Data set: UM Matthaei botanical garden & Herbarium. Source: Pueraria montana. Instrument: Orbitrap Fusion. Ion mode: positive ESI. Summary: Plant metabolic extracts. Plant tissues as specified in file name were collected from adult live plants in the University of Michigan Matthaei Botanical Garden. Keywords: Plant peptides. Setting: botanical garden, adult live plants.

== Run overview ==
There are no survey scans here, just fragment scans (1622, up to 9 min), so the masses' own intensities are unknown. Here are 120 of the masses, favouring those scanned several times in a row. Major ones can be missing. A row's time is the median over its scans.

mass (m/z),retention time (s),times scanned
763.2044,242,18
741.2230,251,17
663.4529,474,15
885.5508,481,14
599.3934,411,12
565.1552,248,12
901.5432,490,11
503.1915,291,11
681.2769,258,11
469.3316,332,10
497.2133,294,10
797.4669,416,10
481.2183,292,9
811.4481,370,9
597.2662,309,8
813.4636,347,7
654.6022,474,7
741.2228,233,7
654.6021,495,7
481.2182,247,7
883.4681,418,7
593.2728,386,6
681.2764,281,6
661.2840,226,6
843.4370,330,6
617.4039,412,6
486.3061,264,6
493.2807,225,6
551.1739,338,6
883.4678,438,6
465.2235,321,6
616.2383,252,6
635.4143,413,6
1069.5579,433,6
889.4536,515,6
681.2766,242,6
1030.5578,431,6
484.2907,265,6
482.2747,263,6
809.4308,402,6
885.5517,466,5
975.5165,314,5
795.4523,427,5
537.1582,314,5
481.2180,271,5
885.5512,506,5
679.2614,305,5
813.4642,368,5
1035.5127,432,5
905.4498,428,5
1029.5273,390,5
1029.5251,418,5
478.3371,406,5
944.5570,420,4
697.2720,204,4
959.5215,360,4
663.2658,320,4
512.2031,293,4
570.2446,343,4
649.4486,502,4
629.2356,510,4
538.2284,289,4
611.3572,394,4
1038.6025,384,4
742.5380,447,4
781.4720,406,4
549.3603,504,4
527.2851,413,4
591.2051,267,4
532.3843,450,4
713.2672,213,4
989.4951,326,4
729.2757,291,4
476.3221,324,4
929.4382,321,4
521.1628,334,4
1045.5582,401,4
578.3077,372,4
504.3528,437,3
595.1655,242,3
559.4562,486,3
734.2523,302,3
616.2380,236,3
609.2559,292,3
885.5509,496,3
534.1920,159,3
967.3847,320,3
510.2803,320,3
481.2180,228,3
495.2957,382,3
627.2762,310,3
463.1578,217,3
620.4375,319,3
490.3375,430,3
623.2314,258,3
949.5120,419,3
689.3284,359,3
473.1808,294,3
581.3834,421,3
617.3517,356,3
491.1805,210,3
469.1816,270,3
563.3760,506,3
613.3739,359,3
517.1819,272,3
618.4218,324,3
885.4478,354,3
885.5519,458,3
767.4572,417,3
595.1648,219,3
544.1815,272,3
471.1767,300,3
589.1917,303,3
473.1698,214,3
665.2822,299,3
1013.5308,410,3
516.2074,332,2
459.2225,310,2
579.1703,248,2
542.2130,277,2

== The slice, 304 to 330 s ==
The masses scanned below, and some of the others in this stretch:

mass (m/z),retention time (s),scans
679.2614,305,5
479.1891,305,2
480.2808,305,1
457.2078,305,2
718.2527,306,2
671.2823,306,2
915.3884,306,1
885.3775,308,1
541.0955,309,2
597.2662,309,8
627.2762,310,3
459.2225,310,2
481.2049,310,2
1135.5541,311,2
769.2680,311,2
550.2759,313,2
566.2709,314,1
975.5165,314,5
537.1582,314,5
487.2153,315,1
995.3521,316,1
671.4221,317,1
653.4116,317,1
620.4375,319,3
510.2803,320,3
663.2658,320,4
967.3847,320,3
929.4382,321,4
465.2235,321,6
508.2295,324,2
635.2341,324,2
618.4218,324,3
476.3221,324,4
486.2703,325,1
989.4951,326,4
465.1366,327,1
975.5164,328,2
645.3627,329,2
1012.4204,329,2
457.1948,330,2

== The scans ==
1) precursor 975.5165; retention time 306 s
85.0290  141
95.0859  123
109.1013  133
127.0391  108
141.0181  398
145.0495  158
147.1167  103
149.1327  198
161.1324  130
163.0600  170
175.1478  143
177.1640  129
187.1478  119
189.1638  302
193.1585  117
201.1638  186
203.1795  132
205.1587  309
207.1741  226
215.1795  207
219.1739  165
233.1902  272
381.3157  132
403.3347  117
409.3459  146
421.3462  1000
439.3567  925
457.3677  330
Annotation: C48H79O20+; most likely C48H78O20 as [M+H]+. No structure assigned. Estimated probability 0.92.
Peaks:
- m/z 85.0290 C4H5O2+
- m/z 95.0859 C7H11+
- m/z 109.1013 C8H13+
- m/z 127.0391 C6H7O3+
- m/z 141.0181 C6H5O4+
- m/z 145.0495 C6H9O4+
- m/z 147.1167 C11H15+
- m/z 149.1327 C11H17+
- m/z 161.1324 C12H17+
- m/z 163.0600 C6H11O5+
- m/z 175.1478 C13H19+
- m/z 177.1640 C13H21+
- m/z 187.1478 C14H19+
- m/z 189.1638 C14H21+
- m/z 193.1585 C13H21O+
- m/z 201.1638 C15H21+
- m/z 203.1795 C15H23+
- m/z 205.1587 C14H21O+
- m/z 207.1741 C14H23O+
- m/z 215.1795 C16H23+
- m/z 219.1739 C15H23O+
- m/z 233.1902 C16H25O+
- m/z 381.3157 C27H41O+
- m/z 403.3347 C30H43+
- m/z 409.3459 C29H45O+
- m/z 421.3462 C30H45O+
- m/z 439.3567 C30H47O2+
- m/z 457.3677 C30H49O3+

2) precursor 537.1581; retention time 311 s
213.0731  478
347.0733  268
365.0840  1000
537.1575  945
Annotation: C23H30NaO13+; most likely C23H30O13 as [M+Na]+. No structure assigned. Estimated probability 0.99.
Peaks:
- m/z 213.0731 C8H14NaO5+
- m/z 347.0733 C15H16NaO8+
- m/z 365.0840 C15H18NaO9+
- m/z 537.1575 C23H30NaO13+ precursor

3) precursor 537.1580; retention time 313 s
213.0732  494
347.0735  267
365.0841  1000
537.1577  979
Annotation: C23H30NaO13+; most likely C23H30O13 as [M+Na]+. No structure assigned. Estimated probability 0.99.
Peaks:
- m/z 213.0732 C8H14NaO5+
- m/z 347.0735 C15H16NaO8+
- m/z 365.0841 C15H18NaO9+
- m/z 537.1577 C23H30NaO13+ precursor

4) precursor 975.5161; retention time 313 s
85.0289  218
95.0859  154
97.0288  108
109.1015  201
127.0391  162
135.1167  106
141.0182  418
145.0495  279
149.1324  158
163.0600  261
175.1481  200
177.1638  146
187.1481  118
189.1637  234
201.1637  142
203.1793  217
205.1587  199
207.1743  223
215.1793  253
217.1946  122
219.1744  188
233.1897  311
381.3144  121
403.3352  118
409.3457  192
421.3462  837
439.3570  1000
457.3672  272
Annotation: Ion formula C48H79O20+; adduct and structure open. Estimated probability 1.00.
Peaks:
- m/z 85.0289 C4H5O2+
- m/z 95.0859 C7H11+
- m/z 97.0288 C5H5O2+
- m/z 109.1015 C8H13+
- m/z 127.0391 C6H7O3+
- m/z 135.1167 C10H15+
- m/z 141.0182 C6H5O4+
- m/z 145.0495 C6H9O4+
- m/z 149.1324 C11H17+
- m/z 163.0600 C6H11O5+
- m/z 175.1481 C13H19+
- m/z 177.1638 C13H21+
- m/z 187.1481 C14H19+
- m/z 189.1637 C14H21+
- m/z 201.1637 C15H21+
- m/z 203.1793 C15H23+
- m/z 205.1587 C14H21O+
- m/z 207.1743 C14H23O+
- m/z 215.1793 C16H23+
- m/z 217.1946 C16H25+
- m/z 219.1744 C15H23O+
- m/z 233.1897 C16H25O+
- m/z 381.3144 C27H41O+
- m/z 403.3352 C30H43+
- m/z 409.3457 C29H45O+
- m/z 421.3462 C30H45O+
- m/z 439.3570 C30H47O2+
- m/z 457.3672 C30H49O3+

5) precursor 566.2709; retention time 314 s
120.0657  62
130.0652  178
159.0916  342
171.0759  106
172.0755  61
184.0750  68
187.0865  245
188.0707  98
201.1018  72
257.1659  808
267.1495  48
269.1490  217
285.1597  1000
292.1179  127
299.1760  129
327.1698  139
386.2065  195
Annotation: Ion formula C30H41NNaO8+; adduct and structure open. This ion alone may not settle the call.

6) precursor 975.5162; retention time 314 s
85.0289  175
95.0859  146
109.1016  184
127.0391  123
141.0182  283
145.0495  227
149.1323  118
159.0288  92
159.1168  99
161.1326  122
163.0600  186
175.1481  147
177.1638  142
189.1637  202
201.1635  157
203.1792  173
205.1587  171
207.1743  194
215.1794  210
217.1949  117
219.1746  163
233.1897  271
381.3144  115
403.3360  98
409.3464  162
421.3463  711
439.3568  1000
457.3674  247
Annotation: Ion formula C48H79O20+; adduct and structure open. Estimated probability 1.00.
Peaks:
- m/z 85.0289 C4H5O2+
- m/z 95.0859 C7H11+
- m/z 109.1016 C8H13+
- m/z 127.0391 C6H7O3+
- m/z 141.0182 C6H5O4+
- m/z 145.0495 C6H9O4+
- m/z 149.1323 C11H17+
- m/z 159.0288 C6H7O5+
- m/z 159.1168 C12H15+
- m/z 161.1326 C12H17+
- m/z 163.0600 C6H11O5+
- m/z 175.1481 C13H19+
- m/z 177.1638 C13H21+
- m/z 189.1637 C14H21+
- m/z 201.1635 C15H21+
- m/z 203.1792 C15H23+
- m/z 205.1587 C14H21O+
- m/z 207.1743 C14H23O+
- m/z 215.1794 C16H23+
- m/z 217.1949 C16H25+
- m/z 219.1746 C15H23O+
- m/z 233.1897 C16H25O+
- m/z 381.3144 C27H41O+
- m/z 403.3360 C30H43+
- m/z 409.3464 C29H45O+
- m/z 421.3463 C30H45O+
- m/z 439.3568 C30H47O2+
- m/z 457.3674 C30H49O3+

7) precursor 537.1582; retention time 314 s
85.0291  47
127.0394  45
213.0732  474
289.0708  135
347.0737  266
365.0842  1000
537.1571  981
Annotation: C23H30NaO13+; most likely C23H30O13 as [M+Na]+. No structure assigned. Estimated probability 0.98.
Peaks:
- m/z 85.0291 C4H5O2+
- m/z 127.0394 C6H7O3+
- m/z 213.0732 C8H14NaO5+
- m/z 289.0708 C15H13O6+
- m/z 347.0737 C15H16NaO8+
- m/z 365.0842 C15H18NaO9+
- m/z 537.1571 C23H30NaO13+ precursor

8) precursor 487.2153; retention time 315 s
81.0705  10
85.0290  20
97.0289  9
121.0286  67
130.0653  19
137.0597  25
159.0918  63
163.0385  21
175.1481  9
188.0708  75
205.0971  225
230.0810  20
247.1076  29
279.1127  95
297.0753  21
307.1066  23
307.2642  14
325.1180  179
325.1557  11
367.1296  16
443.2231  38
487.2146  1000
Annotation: Low-mass fragments fit 159.0918 C10H11N2+, 130.0653 C9H8N+, 85.0290 C4H5O2+. Often a marker: 159.0918 (tryptophan immonium); isomers are possible. No formula scored well. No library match.

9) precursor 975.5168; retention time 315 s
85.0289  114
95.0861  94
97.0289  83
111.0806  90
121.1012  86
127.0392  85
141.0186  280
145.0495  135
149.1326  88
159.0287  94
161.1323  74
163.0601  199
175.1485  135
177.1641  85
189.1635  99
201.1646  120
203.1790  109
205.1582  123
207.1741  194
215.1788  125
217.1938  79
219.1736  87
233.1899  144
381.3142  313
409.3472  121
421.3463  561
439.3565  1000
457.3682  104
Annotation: C48H79O20+; most likely C48H78O20 as [M+H]+. No structure assigned. Estimated probability 0.90.
Peaks:
- m/z 85.0289 C4H5O2+
- m/z 95.0861 C7H11+
- m/z 97.0289 C5H5O2+
- m/z 111.0806 C7H11O+
- m/z 121.1012 C9H13+
- m/z 127.0392 C6H7O3+
- m/z 141.0186 C6H5O4+
- m/z 145.0495 C6H9O4+
- m/z 149.1326 C11H17+
- m/z 159.0287 C6H7O5+
- m/z 161.1323 C12H17+
- m/z 163.0601 C6H11O5+
- m/z 175.1485 C13H19+
- m/z 177.1641 C13H21+
- m/z 189.1635 C14H21+
- m/z 201.1646 C15H21+
- m/z 203.1790 C15H23+
- m/z 205.1582 C14H21O+
- m/z 207.1741 C14H23O+
- m/z 215.1788 C16H23+
- m/z 219.1736 C15H23O+
- m/z 233.1899 C16H25O+
- m/z 381.3142 C27H41O+
- m/z 409.3472 C29H45O+
- m/z 421.3463 C30H45O+
- m/z 439.3565 C30H47O2+
- m/z 457.3682 C30H49O3+

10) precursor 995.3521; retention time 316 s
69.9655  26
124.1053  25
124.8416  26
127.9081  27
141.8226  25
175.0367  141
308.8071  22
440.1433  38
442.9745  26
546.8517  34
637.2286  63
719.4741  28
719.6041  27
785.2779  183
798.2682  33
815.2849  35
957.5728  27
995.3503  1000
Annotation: Ion formula probably C48H60NaO21+. Estimated probability 0.52.
Peaks:
- m/z 175.0367 C8H8NaO3+
- m/z 440.1433 C22H25NaO8+•
- m/z 785.2779 C41H46NaO14+
- m/z 995.3503 C48H60NaO21+ precursor

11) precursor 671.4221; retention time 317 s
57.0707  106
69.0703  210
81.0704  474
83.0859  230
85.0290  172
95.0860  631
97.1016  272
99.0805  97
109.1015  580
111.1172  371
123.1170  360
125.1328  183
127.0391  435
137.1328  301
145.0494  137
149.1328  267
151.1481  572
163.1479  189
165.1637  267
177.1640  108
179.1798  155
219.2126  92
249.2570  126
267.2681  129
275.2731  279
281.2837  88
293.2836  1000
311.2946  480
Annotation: C32H63O14+; most likely C32H62O14 as [M+H]+. No structure assigned. Estimated probability 0.96.
Peaks:
- m/z 57.0707 C4H9+
- m/z 69.0703 C5H9+
- m/z 81.0704 C6H9+
- m/z 83.0859 C6H11+
- m/z 85.0290 C4H5O2+
- m/z 95.0860 C7H11+
- m/z 97.1016 C7H13+
- m/z 99.0805 C6H11O+
- m/z 109.1015 C8H13+
- m/z 111.1172 C8H15+
- m/z 123.1170 C9H15+
- m/z 125.1328 C9H17+
- m/z 127.0391 C6H7O3+
- m/z 137.1328 C10H17+
- m/z 145.0494 C6H9O4+
- m/z 149.1328 C11H17+
- m/z 151.1481 C11H19+
- m/z 163.1479 C12H19+
- m/z 165.1637 C12H21+
- m/z 177.1640 C13H21+
- m/z 179.1798 C13H23+
- m/z 249.2570 C18H33+
- m/z 267.2681 C18H35O+
- m/z 275.2731 C20H35+
- m/z 281.2837 C19H37O+
- m/z 293.2836 C20H37O+
- m/z 311.2946 C20H39O2+

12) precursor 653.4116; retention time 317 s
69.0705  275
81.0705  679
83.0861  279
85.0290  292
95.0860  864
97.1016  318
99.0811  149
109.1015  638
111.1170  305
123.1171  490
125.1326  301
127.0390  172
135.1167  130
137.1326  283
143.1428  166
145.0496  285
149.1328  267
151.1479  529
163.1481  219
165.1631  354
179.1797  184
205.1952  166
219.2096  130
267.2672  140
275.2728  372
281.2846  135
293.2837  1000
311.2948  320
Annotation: Elutes with scan 11, and together they fit one molecule, C32H62O14, as [M+H]+ there and [M+H-H2O]+ here. So this ion is probably C32H61O13+.
Peaks:
- m/z 69.0705 C5H9+
- m/z 81.0705 C6H9+
- m/z 83.0861 C6H11+
- m/z 85.0290 C4H5O2+
- m/z 95.0860 C7H11+
- m/z 97.1016 C7H13+
- m/z 99.0811 C6H11O+
- m/z 109.1015 C8H13+
- m/z 111.1170 C8H15+
- m/z 123.1171 C9H15+
- m/z 125.1326 C9H17+
- m/z 127.0390 C6H7O3+
- m/z 135.1167 C10H15+
- m/z 137.1326 C10H17+
- m/z 143.1428 C9H19O+
- m/z 145.0496 C6H9O4+
- m/z 149.1328 C11H17+
- m/z 151.1479 C11H19+
- m/z 163.1481 C12H19+
- m/z 165.1631 C12H21+
- m/z 179.1797 C13H23+
- m/z 205.1952 C15H25+
- m/z 267.2672 C18H35O+
- m/z 275.2728 C20H35+
- m/z 281.2846 C19H37O+
- m/z 293.2837 C20H37O+
- m/z 311.2948 C20H39O2+

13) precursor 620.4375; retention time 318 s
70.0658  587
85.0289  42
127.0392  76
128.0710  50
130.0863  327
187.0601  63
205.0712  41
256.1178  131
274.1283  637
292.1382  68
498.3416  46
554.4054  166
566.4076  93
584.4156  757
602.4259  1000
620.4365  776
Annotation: Neutral losses: H2O to 602.4259, 2 H2O to 584.4156. Tentative formulas, best first: C32H62NO10+, score 0.88. Top candidate: [M+H]+ of C32H61NO10. If C32H62NO10+: peaks explained: 602.4259 C32H60NO9+, 584.4156 C32H58NO8+, 566.4076 C32H56NO7+, 554.4054 C31H56NO7+, 292.1382 C12H22NO7+, 274.1283 C12H20NO6+, 256.1178 C12H18NO5+, 205.0712 C8H13O6+, 187.0601 C8H11O5+, 130.0863 C6H12NO2+, 128.0710 C6H10NO2+, 127.0392 C6H7O3+, 85.0289 C4H5O2+, 70.0658 C4H8N+. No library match.

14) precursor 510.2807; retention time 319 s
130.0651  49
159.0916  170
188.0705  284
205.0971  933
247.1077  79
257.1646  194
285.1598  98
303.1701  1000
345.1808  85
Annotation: Ion formula probably C25H40N3O8+. Estimated probability 0.51.
Peaks:
- m/z 130.0651 C9H8N+
- m/z 159.0916 C10H11N2+
- m/z 188.0705 C11H10NO2+
- m/z 205.0971 C11H13N2O2+
- m/z 247.1077 C13H15N2O3+
- m/z 257.1646 C16H21N2O+
- m/z 285.1598 C17H21N2O2+
- m/z 303.1701 C17H23N2O3+
- m/z 345.1808 C19H25N2O4+

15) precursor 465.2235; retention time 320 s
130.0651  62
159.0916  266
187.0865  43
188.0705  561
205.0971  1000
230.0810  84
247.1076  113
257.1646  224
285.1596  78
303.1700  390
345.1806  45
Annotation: [M+H]+ of C23H32N2O8; a weak lead is CCCCCC(=O)NC(Cc1cn(C2OC(CO)C(O)C(O)C2O)c2ccccc12)C(=O)O or something close to it. Estimated probability 0.50.
Peaks:
- m/z 130.0651 C9H8N+
- m/z 159.0916 C10H11N2+
- m/z 187.0865 C11H11N2O+
- m/z 188.0705 C11H10NO2+
- m/z 205.0971 C11H13N2O2+
- m/z 230.0810 C13H12NO3+
- m/z 247.1076 C13H15N2O3+
- m/z 257.1646 C16H21N2O+
- m/z 285.1596 C17H21N2O2+
- m/z 303.1700 C17H23N2O3+
- m/z 345.1806 C19H25N2O4+
Chance of each structure for C23H32N2O8 [M+H]+:
- CCCCCC(=O)NC(Cc1cn(C2OC(CO)C(O)C(O)C2O)c2ccccc12)C(=O)O, p=0.18
- none of these, p=0.82

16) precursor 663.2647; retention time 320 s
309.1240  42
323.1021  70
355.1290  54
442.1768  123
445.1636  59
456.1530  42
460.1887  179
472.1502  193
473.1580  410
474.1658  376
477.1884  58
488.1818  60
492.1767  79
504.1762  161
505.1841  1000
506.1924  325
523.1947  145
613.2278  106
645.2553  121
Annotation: Ion formula probably C34H39N4O10+. Estimated probability 0.50.
Peaks:
- m/z 309.1240 C18H17N2O3+
- m/z 323.1021 C18H15N2O4+
- m/z 355.1290 C19H19N2O5+
- m/z 442.1768 C26H24N3O4+
- m/z 445.1636 C27H25O6+
- m/z 472.1502 C26H22N3O6+
- m/z 474.1658 C26H24N3O6+
- m/z 477.1884 C23H29N2O9+
- m/z 488.1818 C27H26N3O6+
- m/z 492.1767 C26H26N3O7+
- m/z 504.1762 C27H26N3O7+
- m/z 506.1924 C27H28N3O7+
- m/z 613.2278 C33H33N4O8+
- m/z 645.2553 C34H37N4O9+

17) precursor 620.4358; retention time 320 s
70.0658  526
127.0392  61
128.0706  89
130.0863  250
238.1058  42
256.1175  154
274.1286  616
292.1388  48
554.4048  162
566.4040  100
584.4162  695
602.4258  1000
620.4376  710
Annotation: Formula only (level 4): C32H61NO10, [M+H]+.
Peaks:
- m/z 70.0658 C4H8N+
- m/z 127.0392 C6H7O3+
- m/z 128.0706 C6H10NO2+
- m/z 130.0863 C6H12NO2+
- m/z 256.1175 C12H18NO5+
- m/z 274.1286 C12H20NO6+
- m/z 292.1388 C12H22NO7+
- m/z 554.4048 C31H56NO7+
- m/z 566.4040 C32H56NO7+
- m/z 584.4162 C32H58NO8+
- m/z 602.4258 C32H60NO9+
- m/z 620.4376 C32H62NO10+ precursor

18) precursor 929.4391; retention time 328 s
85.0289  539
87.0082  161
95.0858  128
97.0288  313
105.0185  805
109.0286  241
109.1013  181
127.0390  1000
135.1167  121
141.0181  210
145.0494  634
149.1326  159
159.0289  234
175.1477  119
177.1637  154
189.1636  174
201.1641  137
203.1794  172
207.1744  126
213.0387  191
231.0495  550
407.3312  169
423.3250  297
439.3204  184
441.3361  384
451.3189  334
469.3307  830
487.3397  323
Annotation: C46H65N4O16+; most likely C23H32N2O8 as [2M+H]+. No structure assigned. This ion alone may not settle the call. Estimated probability 0.86.
Peaks:
- m/z 85.0289 C4H5O2+
- m/z 87.0082 C3H3O3+
- m/z 95.0858 C7H11+
- m/z 97.0288 C5H5O2+
- m/z 105.0185 C3H5O4+
- m/z 109.0286 C6H5O2+
- m/z 109.1013 C8H13+
- m/z 127.0390 C6H7O3+
- m/z 135.1167 C10H15+
- m/z 141.0181 C6H5O4+
- m/z 145.0494 C6H9O4+
- m/z 149.1326 C11H17+
- m/z 159.0289 C6H7O5+
- m/z 175.1477 C13H19+
- m/z 177.1637 C13H21+
- m/z 189.1636 C14H21+
- m/z 201.1641 C15H21+
- m/z 203.1794 C15H23+
- m/z 207.1744 C14H23O+
- m/z 213.0387 C9H9O6+
- m/z 231.0495 C9H11O7+
- m/z 407.3312 C29H43O+
- m/z 423.3250 C29H43O2+
- m/z 439.3204 C29H43O3+
- m/z 441.3361 C29H45O3+

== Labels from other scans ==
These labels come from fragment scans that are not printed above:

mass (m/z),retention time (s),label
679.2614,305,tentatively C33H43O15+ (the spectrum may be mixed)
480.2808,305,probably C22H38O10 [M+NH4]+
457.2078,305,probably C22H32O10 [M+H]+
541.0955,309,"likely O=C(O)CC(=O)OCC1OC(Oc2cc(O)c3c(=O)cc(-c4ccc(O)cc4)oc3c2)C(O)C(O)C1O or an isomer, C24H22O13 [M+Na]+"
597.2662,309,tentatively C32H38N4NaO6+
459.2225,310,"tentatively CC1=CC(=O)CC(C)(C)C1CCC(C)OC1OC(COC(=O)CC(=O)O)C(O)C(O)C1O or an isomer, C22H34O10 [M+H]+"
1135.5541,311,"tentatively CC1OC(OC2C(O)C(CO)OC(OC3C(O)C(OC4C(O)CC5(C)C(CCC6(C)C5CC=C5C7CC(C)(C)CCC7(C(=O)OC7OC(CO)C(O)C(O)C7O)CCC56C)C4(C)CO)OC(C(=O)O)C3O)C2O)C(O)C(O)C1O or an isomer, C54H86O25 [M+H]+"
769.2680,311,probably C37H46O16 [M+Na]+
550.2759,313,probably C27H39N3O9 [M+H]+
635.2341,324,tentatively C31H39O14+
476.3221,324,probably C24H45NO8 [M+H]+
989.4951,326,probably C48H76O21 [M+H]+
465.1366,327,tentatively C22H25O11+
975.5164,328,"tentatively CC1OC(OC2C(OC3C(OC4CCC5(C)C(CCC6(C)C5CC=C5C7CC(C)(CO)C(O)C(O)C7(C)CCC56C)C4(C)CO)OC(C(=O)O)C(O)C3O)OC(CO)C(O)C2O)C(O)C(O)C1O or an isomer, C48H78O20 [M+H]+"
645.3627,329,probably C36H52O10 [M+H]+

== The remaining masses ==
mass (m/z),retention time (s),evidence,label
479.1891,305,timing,probably [M+Na]+ of the molecule that gives 457.2078 (C22H32O10)
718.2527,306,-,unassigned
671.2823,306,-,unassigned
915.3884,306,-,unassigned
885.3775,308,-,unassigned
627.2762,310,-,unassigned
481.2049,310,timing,probably [M+Na]+ of the molecule that gives 459.2225 (C22H34O10)
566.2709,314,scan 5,probably C30H41NNaO8+
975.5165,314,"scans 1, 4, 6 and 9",probably C48H78O20 [M+H]+
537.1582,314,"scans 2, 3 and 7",probably C23H30O13 [M+Na]+
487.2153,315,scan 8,unassigned
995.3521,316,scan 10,tentatively C48H60NaO21+
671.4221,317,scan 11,probably C32H62O14 [M+H]+
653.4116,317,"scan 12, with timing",probably [M+H-H2O]+ of the molecule that gives 671.4221 (C32H62O14)
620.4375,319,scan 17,probably C32H61NO10 [M+H]+
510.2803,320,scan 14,tentatively C25H40N3O8+
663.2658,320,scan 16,tentatively C34H39N4O10+
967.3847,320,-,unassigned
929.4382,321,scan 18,probably C23H32N2O8 [2M+H]+
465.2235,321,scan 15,"tentatively CCCCCC(=O)NC(Cc1cn(C2OC(CO)C(O)C(O)C2O)c2ccccc12)C(=O)O or an isomer, C23H32N2O8 [M+H]+"
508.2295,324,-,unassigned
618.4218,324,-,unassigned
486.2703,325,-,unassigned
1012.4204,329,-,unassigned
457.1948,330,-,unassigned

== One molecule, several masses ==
- At 305 s, 2 masses probably come from one molecule, C22H32O10: 457.2078 [M+H]+ and 479.1891 [M+Na]+.
- At 310 s, 2 masses probably come from one molecule, tentatively CC1=CC(=O)CC(C)(C)C1CCC(C)OC1OC(COC(=O)CC(=O)O)C(O)C(O)C1O or an isomer (C22H34O10): 459.2225 [M+H]+ and 481.2049 [M+Na]+.
- At 317 s, 2 masses probably come from one molecule, C32H62O14: 671.4221 [M+H]+ and 653.4116 [M+H-H2O]+.